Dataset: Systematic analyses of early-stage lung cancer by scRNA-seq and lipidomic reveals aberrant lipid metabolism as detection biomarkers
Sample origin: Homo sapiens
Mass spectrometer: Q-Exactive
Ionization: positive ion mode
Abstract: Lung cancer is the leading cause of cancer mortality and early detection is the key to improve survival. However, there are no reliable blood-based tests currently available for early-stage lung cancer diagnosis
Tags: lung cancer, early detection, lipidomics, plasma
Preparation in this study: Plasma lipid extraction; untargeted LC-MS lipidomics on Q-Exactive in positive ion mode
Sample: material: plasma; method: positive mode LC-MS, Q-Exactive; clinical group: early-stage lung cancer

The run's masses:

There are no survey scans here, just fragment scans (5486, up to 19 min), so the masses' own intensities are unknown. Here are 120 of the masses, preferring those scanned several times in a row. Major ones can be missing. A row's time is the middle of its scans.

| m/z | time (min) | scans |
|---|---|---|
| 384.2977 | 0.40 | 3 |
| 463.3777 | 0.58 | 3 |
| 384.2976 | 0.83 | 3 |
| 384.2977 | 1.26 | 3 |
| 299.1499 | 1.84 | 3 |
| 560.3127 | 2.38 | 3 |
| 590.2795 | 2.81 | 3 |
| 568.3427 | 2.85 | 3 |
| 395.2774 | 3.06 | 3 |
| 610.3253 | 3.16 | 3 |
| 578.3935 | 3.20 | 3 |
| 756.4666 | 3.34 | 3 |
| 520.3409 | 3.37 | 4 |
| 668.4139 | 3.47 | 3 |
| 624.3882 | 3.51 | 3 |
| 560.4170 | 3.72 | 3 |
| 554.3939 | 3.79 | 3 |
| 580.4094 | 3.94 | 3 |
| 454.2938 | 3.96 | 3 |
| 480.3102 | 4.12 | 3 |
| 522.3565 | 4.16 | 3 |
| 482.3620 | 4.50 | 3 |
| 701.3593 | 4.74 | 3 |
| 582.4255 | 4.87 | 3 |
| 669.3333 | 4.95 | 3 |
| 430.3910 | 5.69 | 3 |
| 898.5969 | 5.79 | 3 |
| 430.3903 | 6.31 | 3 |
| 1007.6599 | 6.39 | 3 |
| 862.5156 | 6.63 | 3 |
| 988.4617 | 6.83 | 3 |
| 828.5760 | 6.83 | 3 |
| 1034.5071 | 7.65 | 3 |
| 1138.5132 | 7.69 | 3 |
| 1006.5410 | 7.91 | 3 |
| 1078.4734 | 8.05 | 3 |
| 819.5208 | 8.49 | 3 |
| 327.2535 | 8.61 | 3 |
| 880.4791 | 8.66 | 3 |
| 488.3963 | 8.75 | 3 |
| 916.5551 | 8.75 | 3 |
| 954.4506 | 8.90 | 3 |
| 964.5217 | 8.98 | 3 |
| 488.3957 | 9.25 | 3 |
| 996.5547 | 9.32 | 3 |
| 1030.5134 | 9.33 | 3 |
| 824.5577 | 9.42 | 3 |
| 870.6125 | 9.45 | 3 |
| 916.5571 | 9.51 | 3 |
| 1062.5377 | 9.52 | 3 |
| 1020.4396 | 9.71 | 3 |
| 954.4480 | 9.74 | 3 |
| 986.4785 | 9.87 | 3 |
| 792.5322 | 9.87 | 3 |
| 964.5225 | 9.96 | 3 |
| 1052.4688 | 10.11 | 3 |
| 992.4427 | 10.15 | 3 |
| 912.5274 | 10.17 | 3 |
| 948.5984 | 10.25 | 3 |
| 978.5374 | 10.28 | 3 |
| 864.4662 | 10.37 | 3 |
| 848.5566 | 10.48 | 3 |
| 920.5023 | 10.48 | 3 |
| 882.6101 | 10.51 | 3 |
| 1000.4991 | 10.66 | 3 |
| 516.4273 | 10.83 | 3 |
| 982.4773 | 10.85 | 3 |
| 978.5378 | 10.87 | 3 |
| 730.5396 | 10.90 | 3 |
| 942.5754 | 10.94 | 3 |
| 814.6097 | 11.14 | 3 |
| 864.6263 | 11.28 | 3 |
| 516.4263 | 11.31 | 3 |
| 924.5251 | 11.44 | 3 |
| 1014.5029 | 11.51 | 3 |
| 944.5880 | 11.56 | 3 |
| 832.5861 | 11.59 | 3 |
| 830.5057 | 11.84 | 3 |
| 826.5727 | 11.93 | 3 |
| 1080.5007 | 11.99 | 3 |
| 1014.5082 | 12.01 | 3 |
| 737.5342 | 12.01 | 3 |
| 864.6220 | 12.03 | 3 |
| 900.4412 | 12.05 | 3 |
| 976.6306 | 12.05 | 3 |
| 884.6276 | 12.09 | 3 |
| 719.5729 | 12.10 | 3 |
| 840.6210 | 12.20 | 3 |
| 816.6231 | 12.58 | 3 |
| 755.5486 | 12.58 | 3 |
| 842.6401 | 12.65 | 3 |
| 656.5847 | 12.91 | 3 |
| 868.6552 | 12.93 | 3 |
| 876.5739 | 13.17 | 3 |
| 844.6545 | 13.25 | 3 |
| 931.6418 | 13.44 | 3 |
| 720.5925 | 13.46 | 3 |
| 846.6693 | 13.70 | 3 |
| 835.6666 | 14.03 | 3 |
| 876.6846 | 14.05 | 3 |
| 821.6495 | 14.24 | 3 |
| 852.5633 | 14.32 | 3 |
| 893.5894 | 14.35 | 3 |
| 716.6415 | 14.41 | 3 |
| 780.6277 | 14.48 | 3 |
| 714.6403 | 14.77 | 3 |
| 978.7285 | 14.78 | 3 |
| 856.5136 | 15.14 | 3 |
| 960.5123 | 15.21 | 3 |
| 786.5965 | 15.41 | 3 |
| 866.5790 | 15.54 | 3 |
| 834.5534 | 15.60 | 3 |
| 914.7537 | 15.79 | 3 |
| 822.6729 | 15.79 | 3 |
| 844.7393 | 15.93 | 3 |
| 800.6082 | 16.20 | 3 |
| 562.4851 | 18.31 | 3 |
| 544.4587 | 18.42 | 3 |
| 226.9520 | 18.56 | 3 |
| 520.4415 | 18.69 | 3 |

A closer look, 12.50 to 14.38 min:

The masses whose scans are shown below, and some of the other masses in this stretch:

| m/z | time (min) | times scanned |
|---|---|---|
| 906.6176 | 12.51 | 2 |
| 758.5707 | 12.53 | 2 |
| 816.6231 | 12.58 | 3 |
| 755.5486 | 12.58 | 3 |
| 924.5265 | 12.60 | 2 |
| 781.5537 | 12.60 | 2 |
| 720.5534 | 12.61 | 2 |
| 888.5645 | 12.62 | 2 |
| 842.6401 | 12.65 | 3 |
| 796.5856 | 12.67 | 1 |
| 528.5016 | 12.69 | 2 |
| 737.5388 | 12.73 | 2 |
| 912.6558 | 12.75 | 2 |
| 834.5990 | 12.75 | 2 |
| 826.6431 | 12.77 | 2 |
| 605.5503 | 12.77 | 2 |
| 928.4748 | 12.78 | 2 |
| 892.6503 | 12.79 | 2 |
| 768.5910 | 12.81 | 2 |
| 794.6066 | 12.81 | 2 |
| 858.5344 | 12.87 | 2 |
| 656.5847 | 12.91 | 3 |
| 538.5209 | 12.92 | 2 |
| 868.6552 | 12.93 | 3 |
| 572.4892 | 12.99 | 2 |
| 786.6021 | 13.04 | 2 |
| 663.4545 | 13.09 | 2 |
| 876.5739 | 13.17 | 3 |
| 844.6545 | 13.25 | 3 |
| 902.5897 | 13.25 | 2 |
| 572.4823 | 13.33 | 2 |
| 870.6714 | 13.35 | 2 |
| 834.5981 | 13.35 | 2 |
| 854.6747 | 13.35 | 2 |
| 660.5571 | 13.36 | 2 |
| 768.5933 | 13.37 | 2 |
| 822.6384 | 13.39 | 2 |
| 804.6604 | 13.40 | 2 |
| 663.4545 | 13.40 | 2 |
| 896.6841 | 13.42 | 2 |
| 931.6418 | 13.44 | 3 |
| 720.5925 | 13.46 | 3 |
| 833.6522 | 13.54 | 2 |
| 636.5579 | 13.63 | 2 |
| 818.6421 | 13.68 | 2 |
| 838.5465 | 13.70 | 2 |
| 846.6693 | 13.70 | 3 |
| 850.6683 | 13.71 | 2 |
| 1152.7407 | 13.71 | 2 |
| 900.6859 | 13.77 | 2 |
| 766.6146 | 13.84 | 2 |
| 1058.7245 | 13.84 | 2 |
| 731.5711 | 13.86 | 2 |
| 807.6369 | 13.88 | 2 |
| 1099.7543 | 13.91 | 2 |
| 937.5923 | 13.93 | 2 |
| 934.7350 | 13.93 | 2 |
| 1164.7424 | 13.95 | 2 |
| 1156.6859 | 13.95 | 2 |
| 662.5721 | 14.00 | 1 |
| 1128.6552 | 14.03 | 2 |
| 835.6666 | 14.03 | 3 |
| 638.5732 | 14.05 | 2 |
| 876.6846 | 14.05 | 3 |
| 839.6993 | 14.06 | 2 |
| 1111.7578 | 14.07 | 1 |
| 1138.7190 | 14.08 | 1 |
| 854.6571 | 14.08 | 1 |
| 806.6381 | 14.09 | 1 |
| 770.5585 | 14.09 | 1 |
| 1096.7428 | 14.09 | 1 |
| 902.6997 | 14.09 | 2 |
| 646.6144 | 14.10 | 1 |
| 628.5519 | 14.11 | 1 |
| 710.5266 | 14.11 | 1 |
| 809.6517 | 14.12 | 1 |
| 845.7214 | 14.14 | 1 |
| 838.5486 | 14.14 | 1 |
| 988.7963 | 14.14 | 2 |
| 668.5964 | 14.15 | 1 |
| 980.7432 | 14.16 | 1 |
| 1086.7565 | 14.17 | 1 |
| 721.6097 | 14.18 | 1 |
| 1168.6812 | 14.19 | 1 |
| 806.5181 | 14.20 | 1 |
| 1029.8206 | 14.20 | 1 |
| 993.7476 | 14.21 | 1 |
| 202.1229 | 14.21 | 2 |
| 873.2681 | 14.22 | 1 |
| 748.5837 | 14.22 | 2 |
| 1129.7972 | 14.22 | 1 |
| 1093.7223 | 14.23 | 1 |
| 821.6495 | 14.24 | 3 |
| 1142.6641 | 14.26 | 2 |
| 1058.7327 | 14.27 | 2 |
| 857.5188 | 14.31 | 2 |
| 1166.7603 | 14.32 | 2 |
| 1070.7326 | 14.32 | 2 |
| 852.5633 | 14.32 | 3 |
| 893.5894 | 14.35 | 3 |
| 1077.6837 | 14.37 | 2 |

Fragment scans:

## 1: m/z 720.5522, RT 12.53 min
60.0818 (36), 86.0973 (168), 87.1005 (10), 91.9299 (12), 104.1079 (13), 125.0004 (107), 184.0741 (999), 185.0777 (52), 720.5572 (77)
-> Lipid: PC 31:0 (C39H78NO8P, [M+H]+).
Peaks: 86.0973: C5H12N+ | 125.0004: C2H6O4P+ | 720.5572: C39H79NO8P+ precursor

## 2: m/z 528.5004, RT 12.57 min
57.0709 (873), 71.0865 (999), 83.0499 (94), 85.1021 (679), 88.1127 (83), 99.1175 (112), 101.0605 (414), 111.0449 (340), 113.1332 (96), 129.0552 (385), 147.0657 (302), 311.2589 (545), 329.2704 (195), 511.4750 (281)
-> Composition C32H66NO4+; not identified further. Likely class: Fatty Acyls.
Peaks: 57.0709: C4H9+ | 71.0865: C5H11+ | 83.0499: C5H7O+ | 85.1021: C6H13+ | 99.1175: C7H15+ | 101.0605: C5H9O2+ | 111.0449: C6H7O2+ | 113.1332: C8H17+ | 129.0552: C6H9O3+ | 147.0657: C6H11O4+ | 329.2704: C19H37O4+ | 511.4750: C32H63O4+ (loss of NH3)

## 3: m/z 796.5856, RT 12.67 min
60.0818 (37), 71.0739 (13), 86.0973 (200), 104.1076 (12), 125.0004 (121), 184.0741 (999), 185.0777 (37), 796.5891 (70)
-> Composition C45H83NO8P+; not identified further. Likely class: Glycerophospholipids.
Peaks: 86.0973: C5H12N+ | 125.0004: C2H6O4P+ | 796.5891: C45H83NO8P+ precursor

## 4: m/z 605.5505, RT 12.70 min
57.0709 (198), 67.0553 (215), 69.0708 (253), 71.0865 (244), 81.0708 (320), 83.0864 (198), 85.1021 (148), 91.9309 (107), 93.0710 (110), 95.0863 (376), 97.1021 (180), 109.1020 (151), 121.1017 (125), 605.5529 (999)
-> C39H73O4+; most likely C39H74O5 as [M+H-H2O]+. No structure assigned. Likely class: Glycerolipids.
Peaks: 57.0709: C4H9+ | 67.0553: C5H7+ | 69.0708: C5H9+ | 71.0865: C5H11+ | 81.0708: C6H9+ | 83.0864: C6H11+ | 85.1021: C6H13+ | 93.0710: C7H9+ | 95.0863: C7H11+ | 97.1021: C7H13+ | 109.1020: C8H13+ | 121.1017: C9H13+ | 605.5529: C39H73O4+ precursor

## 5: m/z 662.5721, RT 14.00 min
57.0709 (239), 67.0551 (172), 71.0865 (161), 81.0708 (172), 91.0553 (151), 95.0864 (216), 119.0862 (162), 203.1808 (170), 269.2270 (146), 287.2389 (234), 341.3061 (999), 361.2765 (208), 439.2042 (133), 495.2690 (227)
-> Ion formula probably C41H76NO5+.
Peaks: 57.0709: C4H9+ | 67.0551: C5H7+ | 71.0865: C5H11+ | 81.0708: C6H9+ | 91.0553: C7H7+ | 95.0864: C7H11+ | 119.0862: C9H11+ | 203.1808: C15H23+ | 269.2270: C20H29+ | 287.2389: C20H31O+ | 341.3061: C21H41O3+ | 361.2765: C23H37O3+

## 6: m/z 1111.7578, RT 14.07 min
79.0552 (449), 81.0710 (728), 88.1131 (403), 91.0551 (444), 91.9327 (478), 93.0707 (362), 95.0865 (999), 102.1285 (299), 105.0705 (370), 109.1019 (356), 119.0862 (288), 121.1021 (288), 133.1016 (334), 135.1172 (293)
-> Small ions: 135.1172 C10H15+, 133.1016 C10H13+, 121.1021 C9H13+, 119.0862 C9H11+, 109.1019 C8H13+, 105.0705 C8H9+, 102.1285 C6H16N+, 95.0865 C7H11+, 93.0707 C7H9+, 91.0551 C7H7+, 88.1131 C5H14N+, 81.0710 C6H9+, 79.0552 C6H7+. Often a marker: 91.0551 (benzyl or tropylium); isomers are possible. No formula scored well. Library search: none.

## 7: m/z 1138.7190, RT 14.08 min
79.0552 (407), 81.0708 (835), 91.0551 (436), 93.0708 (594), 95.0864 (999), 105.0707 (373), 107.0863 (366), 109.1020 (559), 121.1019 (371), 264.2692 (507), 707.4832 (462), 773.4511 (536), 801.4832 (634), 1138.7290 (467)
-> Small ions: 121.1019 C9H13+, 109.1020 C8H13+, 107.0863 C8H11+, 105.0707 C8H9+, 95.0864 C7H11+, 93.0708 C7H9+, 91.0551 C7H7+, 81.0708 C6H9+, 79.0552 C6H7+. Often a marker: 91.0551 (benzyl or tropylium); isomers are possible. No formula scored well. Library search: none.

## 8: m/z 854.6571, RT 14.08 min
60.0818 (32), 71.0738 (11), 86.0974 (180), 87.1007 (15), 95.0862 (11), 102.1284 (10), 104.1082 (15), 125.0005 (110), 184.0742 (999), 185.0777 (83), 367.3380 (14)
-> Ion formula probably C49H93NO8P+.
Peaks: 86.0974: C5H12N+ | 125.0005: C2H6O4P+

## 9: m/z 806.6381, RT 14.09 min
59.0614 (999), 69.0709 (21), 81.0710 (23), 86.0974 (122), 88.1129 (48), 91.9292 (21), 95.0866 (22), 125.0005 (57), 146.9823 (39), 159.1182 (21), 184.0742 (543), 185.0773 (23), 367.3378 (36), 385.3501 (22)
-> Small ions: 86.0974 C5H12N+, 59.0614 C2H7N2+. No formula scored well. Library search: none.

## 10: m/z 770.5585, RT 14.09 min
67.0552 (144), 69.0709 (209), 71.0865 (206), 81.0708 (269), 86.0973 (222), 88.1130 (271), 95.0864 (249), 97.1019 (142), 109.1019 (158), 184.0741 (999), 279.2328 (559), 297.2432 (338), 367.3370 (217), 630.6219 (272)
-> Small ions: 109.1019 C8H13+, 97.1019 C7H13+, 95.0864 C7H11+, 88.1130 C5H14N+, 86.0973 C5H12N+, 81.0708 C6H9+, 71.0865 C5H11+, 69.0709 C5H9+, 67.0552 C5H7+. No formula scored well. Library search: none.

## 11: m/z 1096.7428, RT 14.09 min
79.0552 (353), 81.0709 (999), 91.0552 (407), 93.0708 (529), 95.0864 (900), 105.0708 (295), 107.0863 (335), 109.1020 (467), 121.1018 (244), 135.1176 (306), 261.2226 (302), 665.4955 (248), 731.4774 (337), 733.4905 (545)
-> Small ions: 135.1176 C10H15+, 121.1018 C9H13+, 109.1020 C8H13+, 107.0863 C8H11+, 105.0708 C8H9+, 95.0864 C7H11+, 93.0708 C7H9+, 91.0552 C7H7+, 81.0709 C6H9+, 79.0552 C6H7+. Often a marker: 91.0552 (benzyl or tropylium); isomers are possible. No formula scored well. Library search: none.

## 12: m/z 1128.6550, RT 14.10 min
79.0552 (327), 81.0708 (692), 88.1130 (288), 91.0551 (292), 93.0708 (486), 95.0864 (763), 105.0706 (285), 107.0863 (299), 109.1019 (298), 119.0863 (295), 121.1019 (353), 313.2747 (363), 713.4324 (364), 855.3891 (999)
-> Small ions: 121.1019 C9H13+, 119.0863 C9H11+, 109.1019 C8H13+, 107.0863 C8H11+, 105.0706 C8H9+, 95.0864 C7H11+, 93.0708 C7H9+, 91.0551 C7H7+, 88.1130 C5H14N+, 81.0708 C6H9+, 79.0552 C6H7+. Often a marker: 91.0551 (benzyl or tropylium); isomers are possible. No formula scored well. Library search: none.

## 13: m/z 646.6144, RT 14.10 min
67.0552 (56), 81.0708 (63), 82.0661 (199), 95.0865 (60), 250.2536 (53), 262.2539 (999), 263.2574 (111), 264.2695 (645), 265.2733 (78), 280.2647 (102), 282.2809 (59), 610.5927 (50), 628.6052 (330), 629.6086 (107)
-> Cer 42:3;O2, C42H79NO3, [M+H]+; ceramide by its class-specific fragments. Sum composition; the individual chains are not resolved.
Peaks: 67.0552: C5H7+ | 81.0708: C6H9+ | 82.0661: C5H8N+ | 95.0865: C7H11+ | 250.2536: C17H32N+ | 262.2539: C18H32N+ | 264.2695: C18H34N+ | 280.2647: C18H34NO+ | 282.2809: C18H36NO+ | 610.5927: C42H76NO+ (loss of 2 H2O) | 628.6052: C42H78NO2+ (loss of H2O)

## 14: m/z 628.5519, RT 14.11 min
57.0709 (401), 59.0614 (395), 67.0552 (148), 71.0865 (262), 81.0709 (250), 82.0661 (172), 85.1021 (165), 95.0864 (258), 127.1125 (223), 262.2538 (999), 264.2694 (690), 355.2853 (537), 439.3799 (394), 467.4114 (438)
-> Composition C37H74NO6+; not identified further. Likely class: Glycerolipids.
Peaks: 57.0709: C4H9+ | 67.0552: C5H7+ | 71.0865: C5H11+ | 81.0709: C6H9+ | 85.1021: C6H13+ | 95.0864: C7H11+ | 127.1125: C8H15O+ | 262.2538: C18H32N+ | 264.2694: C18H34N+ | 355.2853: C21H39O4+ | 439.3799: C27H51O4+ | 467.4114: C29H55O4+

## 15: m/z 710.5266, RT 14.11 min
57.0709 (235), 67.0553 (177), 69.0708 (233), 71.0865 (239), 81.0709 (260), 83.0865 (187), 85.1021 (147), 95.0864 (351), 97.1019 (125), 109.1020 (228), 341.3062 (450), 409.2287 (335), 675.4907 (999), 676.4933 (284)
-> Mass differences fit H2O + NH3 to 675.4907. Small ions: 109.1020 C8H13+, 97.1019 C7H13+, 95.0864 C7H11+, 85.1021 C6H13+, 83.0865 C6H11+, 81.0709 C6H9+, 71.0865 C5H11+, 69.0708 C5H9+, 67.0553 C5H7+, 57.0709 C4H9+. No formula scored well. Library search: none.

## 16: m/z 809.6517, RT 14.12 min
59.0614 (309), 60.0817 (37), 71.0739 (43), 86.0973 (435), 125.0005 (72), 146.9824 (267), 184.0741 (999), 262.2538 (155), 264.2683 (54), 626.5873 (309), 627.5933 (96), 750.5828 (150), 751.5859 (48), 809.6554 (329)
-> Ion formula probably C45H91N2NaO6P+.
Peaks: 59.0614: C2H7N2+ | 86.0973: C5H12N+ | 264.2683: C16H35NNa+ | 750.5828: C42H82NNaO6P+ (loss of C3H9N) | 809.6554: C45H91N2NaO6P+ precursor

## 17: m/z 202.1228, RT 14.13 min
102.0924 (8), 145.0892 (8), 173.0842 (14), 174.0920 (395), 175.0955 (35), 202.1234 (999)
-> Tentatively 6-ethoxy-2,4-dimethylquinoline, CCOc1ccc2nc(C)cc(C)c2c1 (C13H15NO, [M+H]+). Likely class: Quinolines and derivatives.
Peaks: 174.0920: C11H12NO+ (loss of C2H4) | 202.1234: C13H16NO+ precursor
Structure candidates for C13H15NO [M+H]+, most likely first: 67% 6-ethoxy-2,4-dimethylquinoline, CCOc1ccc2nc(C)cc(C)c2c1 | 33% not listed

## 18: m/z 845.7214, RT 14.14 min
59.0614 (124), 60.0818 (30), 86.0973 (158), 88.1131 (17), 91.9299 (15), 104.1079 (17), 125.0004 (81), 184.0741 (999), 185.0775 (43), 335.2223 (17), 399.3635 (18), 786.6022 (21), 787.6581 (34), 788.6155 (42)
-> Small ions: 86.0973 C5H12N+, 59.0614 C2H7N2+. No formula scored well. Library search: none.

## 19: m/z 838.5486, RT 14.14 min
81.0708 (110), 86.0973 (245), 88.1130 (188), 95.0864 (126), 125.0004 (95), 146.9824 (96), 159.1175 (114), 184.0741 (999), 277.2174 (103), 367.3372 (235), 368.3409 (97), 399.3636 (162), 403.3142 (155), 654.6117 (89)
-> Small ions: 159.1175 C12H15+, 95.0864 C7H11+, 88.1130 C5H14N+, 86.0973 C5H12N+, 81.0708 C6H9+. No formula scored well. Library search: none.

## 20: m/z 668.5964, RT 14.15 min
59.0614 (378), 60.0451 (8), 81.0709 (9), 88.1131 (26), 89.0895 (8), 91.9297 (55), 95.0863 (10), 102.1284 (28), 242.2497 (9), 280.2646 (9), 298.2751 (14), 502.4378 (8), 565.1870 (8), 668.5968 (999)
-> Comes out with scan 13, and the two masses fit one molecule, C42H79NO3, as [M+H]+ there and [M+Na]+ here. So this ion is probably C42H79NNaO3+.

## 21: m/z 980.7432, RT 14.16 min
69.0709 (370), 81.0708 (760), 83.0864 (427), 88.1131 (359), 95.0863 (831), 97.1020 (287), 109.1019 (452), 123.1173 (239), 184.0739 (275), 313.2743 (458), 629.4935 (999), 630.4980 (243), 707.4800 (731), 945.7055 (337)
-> Small ions: 123.1173 C9H15+, 109.1019 C8H13+, 97.1020 C7H13+, 95.0863 C7H11+, 88.1131 C5H14N+, 83.0864 C6H11+, 81.0708 C6H9+, 69.0709 C5H9+. No formula scored well. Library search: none.

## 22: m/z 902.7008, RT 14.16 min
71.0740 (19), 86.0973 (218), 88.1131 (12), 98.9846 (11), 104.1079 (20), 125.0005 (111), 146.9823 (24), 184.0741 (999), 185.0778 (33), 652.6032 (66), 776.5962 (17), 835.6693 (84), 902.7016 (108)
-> C54H97NO7P+; most likely C54H96NO7P as [M+H]+. No structure assigned.
Peaks: 86.0973: C5H12N+ | 125.0005: C2H6O4P+ | 835.6693: C50H92O7P+ (loss of C4H5N) | 902.7016: C54H97NO7P+ precursor

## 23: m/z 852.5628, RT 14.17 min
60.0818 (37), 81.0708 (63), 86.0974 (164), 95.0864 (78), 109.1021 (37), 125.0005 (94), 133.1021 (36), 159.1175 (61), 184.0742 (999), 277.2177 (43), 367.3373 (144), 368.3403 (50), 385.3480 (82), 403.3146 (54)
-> Small ions: 159.1175 C12H15+, 95.0864 C7H11+, 86.0974 C5H12N+, 81.0708 C6H9+. No formula scored well. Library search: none.

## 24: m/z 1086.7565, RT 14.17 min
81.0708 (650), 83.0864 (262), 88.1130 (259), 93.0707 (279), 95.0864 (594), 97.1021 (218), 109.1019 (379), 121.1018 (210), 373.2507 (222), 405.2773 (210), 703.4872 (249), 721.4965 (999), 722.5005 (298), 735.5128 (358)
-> Small ions: 121.1018 C9H13+, 109.1019 C8H13+, 97.1021 C7H13+, 95.0864 C7H11+, 93.0707 C7H9+, 88.1130 C5H14N+, 83.0864 C6H11+, 81.0708 C6H9+. No formula scored well. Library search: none.

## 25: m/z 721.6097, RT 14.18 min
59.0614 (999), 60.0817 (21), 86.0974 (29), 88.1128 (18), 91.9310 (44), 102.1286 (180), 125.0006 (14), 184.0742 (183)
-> Ion formula probably C43H81N2O6+. Another ion of the same compound would help confirm this.
Peaks: 59.0614: C2H7N2+ | 102.1286: C6H16N+

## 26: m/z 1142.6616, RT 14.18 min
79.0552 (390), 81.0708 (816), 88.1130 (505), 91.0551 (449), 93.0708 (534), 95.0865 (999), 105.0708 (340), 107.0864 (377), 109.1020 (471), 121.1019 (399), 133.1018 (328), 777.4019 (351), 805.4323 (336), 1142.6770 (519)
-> Small ions: 133.1018 C10H13+, 121.1019 C9H13+, 109.1020 C8H13+, 107.0864 C8H11+, 105.0708 C8H9+, 95.0865 C7H11+, 93.0708 C7H9+, 91.0551 C7H7+, 88.1130 C5H14N+, 81.0708 C6H9+, 79.0552 C6H7+. Often a marker: 91.0551 (benzyl or tropylium); isomers are possible. No formula scored well. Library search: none.

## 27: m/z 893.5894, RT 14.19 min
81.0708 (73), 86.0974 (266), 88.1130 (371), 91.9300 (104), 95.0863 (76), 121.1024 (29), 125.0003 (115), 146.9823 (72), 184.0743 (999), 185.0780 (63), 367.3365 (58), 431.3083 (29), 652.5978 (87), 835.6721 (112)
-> Small ions: 95.0863 C7H11+, 88.1130 C5H14N+, 86.0974 C5H12N+, 81.0708 C6H9+. No formula scored well. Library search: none.

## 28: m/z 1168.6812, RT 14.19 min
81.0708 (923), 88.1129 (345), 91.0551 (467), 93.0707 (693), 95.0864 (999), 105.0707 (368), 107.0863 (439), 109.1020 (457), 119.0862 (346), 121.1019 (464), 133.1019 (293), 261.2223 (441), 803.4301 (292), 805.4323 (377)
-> Small ions: 133.1019 C10H13+, 121.1019 C9H13+, 119.0862 C9H11+, 109.1020 C8H13+, 107.0863 C8H11+, 105.0707 C8H9+, 95.0864 C7H11+, 93.0707 C7H9+, 91.0551 C7H7+, 88.1129 C5H14N+, 81.0708 C6H9+. Often a marker: 91.0551 (benzyl or tropylium); isomers are possible. No formula scored well. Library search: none.

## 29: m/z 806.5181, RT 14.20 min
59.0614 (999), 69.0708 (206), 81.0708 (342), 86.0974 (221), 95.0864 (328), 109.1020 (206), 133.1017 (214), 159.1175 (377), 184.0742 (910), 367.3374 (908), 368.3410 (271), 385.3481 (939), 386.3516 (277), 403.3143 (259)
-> Small ions: 159.1175 C12H15+, 133.1017 C10H13+, 109.1020 C8H13+, 95.0864 C7H11+, 86.0974 C5H12N+, 81.0708 C6H9+, 69.0708 C5H9+, 59.0614 C2H7N2+. No formula scored well. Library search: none.

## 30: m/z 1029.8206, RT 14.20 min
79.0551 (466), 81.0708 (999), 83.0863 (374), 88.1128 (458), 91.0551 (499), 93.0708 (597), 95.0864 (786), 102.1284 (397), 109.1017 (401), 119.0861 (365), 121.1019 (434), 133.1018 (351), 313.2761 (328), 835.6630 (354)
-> Small ions: 133.1018 C10H13+, 121.1019 C9H13+, 119.0861 C9H11+, 109.1017 C8H13+, 102.1284 C6H16N+, 95.0864 C7H11+, 93.0708 C7H9+, 91.0551 C7H7+, 88.1128 C5H14N+, 83.0863 C6H11+, 81.0708 C6H9+, 79.0551 C6H7+. Often a marker: 91.0551 (benzyl or tropylium); isomers are possible. No formula scored well. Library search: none.

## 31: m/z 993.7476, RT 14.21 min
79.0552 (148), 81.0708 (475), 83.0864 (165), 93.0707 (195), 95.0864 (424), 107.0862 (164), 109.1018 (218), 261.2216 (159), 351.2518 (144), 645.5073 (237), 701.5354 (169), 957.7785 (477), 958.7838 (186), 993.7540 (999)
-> Mass differences fit HCl to 957.7785. Small ions: 109.1018 C8H13+, 107.0862 C8H11+, 95.0864 C7H11+, 93.0707 C7H9+, 83.0864 C6H11+, 81.0708 C6H9+, 79.0552 C6H7+. No formula scored well. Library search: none.

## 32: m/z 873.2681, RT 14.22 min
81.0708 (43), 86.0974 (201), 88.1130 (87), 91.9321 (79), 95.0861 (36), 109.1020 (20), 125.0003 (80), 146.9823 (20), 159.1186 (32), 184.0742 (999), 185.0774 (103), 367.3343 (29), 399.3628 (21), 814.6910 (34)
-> Small ions: 88.1130 C5H14N+, 86.0974 C5H12N+. No formula scored well. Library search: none.

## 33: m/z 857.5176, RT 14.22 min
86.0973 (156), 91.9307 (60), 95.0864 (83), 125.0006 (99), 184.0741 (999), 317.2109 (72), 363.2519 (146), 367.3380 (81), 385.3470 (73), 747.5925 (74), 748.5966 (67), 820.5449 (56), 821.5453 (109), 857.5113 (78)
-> Mass differences fit HCl to 821.5453. Small ions: 95.0864 C7H11+, 86.0973 C5H12N+. No formula scored well. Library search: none.

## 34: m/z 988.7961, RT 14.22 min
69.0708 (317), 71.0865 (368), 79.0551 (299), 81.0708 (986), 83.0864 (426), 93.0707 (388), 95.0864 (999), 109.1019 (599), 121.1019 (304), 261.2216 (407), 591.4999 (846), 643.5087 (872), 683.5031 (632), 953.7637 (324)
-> Mass differences fit H2O + NH3 to 953.7637. Small ions: 121.1019 C9H13+, 109.1019 C8H13+, 95.0864 C7H11+, 93.0707 C7H9+, 83.0864 C6H11+, 81.0708 C6H9+, 79.0551 C6H7+, 71.0865 C5H11+, 69.0708 C5H9+. No formula scored well. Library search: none.

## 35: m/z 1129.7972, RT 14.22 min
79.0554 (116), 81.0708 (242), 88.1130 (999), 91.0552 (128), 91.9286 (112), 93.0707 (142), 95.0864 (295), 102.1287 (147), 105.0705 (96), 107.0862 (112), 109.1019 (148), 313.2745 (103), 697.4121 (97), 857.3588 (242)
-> Small ions: 109.1019 C8H13+, 107.0862 C8H11+, 105.0705 C8H9+, 102.1287 C6H16N+, 95.0864 C7H11+, 93.0707 C7H9+, 91.0552 C7H7+, 88.1130 C5H14N+, 81.0708 C6H9+, 79.0554 C6H7+. No formula scored well. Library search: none.

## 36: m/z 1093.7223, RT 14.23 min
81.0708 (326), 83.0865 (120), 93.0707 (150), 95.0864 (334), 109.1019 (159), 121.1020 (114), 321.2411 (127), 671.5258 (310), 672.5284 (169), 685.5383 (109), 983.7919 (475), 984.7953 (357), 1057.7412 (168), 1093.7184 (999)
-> Small ions: 121.1020 C9H13+, 109.1019 C8H13+, 95.0864 C7H11+, 93.0707 C7H9+, 83.0865 C6H11+, 81.0708 C6H9+. No formula scored well. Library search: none.

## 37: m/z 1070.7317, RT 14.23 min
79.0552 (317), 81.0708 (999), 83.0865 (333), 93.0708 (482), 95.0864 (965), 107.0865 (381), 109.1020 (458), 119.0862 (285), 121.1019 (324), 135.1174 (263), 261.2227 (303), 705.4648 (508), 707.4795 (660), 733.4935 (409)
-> Small ions: 135.1174 C10H15+, 121.1019 C9H13+, 119.0862 C9H11+, 109.1020 C8H13+, 107.0865 C8H11+, 95.0864 C7H11+, 93.0708 C7H9+, 83.0865 C6H11+, 81.0708 C6H9+, 79.0552 C6H7+. No formula scored well. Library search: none.

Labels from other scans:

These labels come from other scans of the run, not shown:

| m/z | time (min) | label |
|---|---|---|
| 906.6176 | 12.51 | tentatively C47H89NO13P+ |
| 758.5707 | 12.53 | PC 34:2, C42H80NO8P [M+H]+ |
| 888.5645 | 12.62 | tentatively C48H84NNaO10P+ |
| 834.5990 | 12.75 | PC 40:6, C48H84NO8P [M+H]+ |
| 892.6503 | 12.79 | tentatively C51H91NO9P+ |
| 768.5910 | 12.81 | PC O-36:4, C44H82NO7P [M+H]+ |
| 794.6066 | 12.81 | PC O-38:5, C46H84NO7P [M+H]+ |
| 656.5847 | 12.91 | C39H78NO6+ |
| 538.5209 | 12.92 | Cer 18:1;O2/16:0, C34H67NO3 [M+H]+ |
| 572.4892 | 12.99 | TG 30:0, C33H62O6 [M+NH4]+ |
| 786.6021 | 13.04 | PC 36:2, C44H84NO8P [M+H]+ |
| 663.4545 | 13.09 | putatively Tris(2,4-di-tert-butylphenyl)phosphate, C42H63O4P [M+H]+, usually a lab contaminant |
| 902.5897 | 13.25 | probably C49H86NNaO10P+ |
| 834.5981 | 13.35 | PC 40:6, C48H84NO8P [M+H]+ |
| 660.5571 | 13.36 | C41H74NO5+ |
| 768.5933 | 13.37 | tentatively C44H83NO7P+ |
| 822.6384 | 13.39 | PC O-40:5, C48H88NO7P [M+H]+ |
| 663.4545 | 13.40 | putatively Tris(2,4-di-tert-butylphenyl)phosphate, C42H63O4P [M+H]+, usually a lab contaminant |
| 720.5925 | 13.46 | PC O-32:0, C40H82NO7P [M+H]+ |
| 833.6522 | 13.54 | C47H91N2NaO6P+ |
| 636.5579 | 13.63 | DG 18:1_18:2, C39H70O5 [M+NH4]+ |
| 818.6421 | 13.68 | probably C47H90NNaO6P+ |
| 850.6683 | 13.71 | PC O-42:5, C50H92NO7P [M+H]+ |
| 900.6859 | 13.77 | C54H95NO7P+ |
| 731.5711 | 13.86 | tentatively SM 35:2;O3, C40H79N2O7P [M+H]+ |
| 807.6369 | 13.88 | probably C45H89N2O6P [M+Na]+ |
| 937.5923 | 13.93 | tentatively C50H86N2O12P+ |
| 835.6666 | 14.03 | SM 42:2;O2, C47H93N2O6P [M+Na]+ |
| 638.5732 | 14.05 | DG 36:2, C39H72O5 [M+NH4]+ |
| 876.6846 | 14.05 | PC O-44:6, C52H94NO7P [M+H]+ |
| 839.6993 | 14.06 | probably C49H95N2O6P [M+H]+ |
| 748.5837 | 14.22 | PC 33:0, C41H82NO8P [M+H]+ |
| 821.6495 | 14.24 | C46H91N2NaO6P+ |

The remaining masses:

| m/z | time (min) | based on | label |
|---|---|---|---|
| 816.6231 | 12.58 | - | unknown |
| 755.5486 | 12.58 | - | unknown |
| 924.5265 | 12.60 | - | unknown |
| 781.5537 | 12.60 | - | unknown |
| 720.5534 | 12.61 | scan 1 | PC 31:0, C39H78NO8P [M+H]+ |
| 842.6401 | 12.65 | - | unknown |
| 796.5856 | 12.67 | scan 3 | C45H83NO8P+ |
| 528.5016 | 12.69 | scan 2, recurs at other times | C32H66NO4+ (perhaps background, or a peak's tail) |
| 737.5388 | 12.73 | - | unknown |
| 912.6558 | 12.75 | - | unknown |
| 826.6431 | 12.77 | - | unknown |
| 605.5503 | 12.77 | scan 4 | probably C39H74O5 [M+H-H2O]+ |
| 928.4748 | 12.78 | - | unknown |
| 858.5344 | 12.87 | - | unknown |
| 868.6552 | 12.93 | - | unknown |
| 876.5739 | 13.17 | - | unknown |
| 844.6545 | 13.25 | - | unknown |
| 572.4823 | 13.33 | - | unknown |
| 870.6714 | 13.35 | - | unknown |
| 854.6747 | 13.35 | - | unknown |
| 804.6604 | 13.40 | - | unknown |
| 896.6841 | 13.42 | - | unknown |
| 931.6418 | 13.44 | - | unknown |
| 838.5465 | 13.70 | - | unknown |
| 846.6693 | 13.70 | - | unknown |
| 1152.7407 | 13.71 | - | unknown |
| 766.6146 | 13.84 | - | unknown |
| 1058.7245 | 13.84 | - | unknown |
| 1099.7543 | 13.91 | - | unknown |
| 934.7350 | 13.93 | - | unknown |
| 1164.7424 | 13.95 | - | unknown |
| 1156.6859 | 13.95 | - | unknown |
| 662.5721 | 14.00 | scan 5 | tentatively C41H76NO5+ |
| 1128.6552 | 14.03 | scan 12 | unknown |
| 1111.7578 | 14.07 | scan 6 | unknown |
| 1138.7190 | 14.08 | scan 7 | unknown |
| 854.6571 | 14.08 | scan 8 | tentatively C49H93NO8P+ |
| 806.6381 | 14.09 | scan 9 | unknown |
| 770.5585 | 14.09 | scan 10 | unknown |
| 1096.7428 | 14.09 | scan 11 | unknown |
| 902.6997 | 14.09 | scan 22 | probably C54H96NO7P [M+H]+ |
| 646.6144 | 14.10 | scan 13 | Cer 42:3;O2, C42H79NO3 [M+H]+ |
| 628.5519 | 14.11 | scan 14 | C37H74NO6+ |
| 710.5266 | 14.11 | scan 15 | unknown |
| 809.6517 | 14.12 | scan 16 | tentatively C45H91N2NaO6P+ |
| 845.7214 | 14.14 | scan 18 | unknown |
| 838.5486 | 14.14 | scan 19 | unknown |
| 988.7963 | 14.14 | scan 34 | unknown |
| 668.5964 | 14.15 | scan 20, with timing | probably [M+Na]+ of the molecule that gives 646.6144 (Cer 42:3;O2) |
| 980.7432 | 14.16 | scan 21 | unknown |
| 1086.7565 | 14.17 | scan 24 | unknown |
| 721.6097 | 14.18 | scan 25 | tentatively C43H81N2O6+ |
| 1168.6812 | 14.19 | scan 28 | unknown |
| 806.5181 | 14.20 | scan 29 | unknown |
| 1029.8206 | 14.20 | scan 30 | unknown |
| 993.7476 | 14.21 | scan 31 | unknown |
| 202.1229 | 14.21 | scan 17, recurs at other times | tentatively 6-ethoxy-2,4-dimethylquinoline, C13H15NO [M+H]+ (perhaps background, or a peak's tail) |
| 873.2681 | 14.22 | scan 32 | unknown |
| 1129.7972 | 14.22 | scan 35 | unknown |
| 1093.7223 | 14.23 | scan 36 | unknown |
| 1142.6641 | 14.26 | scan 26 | unknown |
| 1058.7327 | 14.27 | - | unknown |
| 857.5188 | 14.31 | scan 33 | unknown |
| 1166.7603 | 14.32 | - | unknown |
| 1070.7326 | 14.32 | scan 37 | unknown |
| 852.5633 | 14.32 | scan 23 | unknown |
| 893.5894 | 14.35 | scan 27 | unknown |
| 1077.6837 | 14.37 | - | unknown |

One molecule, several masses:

- At 14.10 min, 2 masses probably come from one molecule, Cer 42:3;O2 (C42H79NO3): 646.6144 [M+H]+ and 668.5964 [M+Na]+.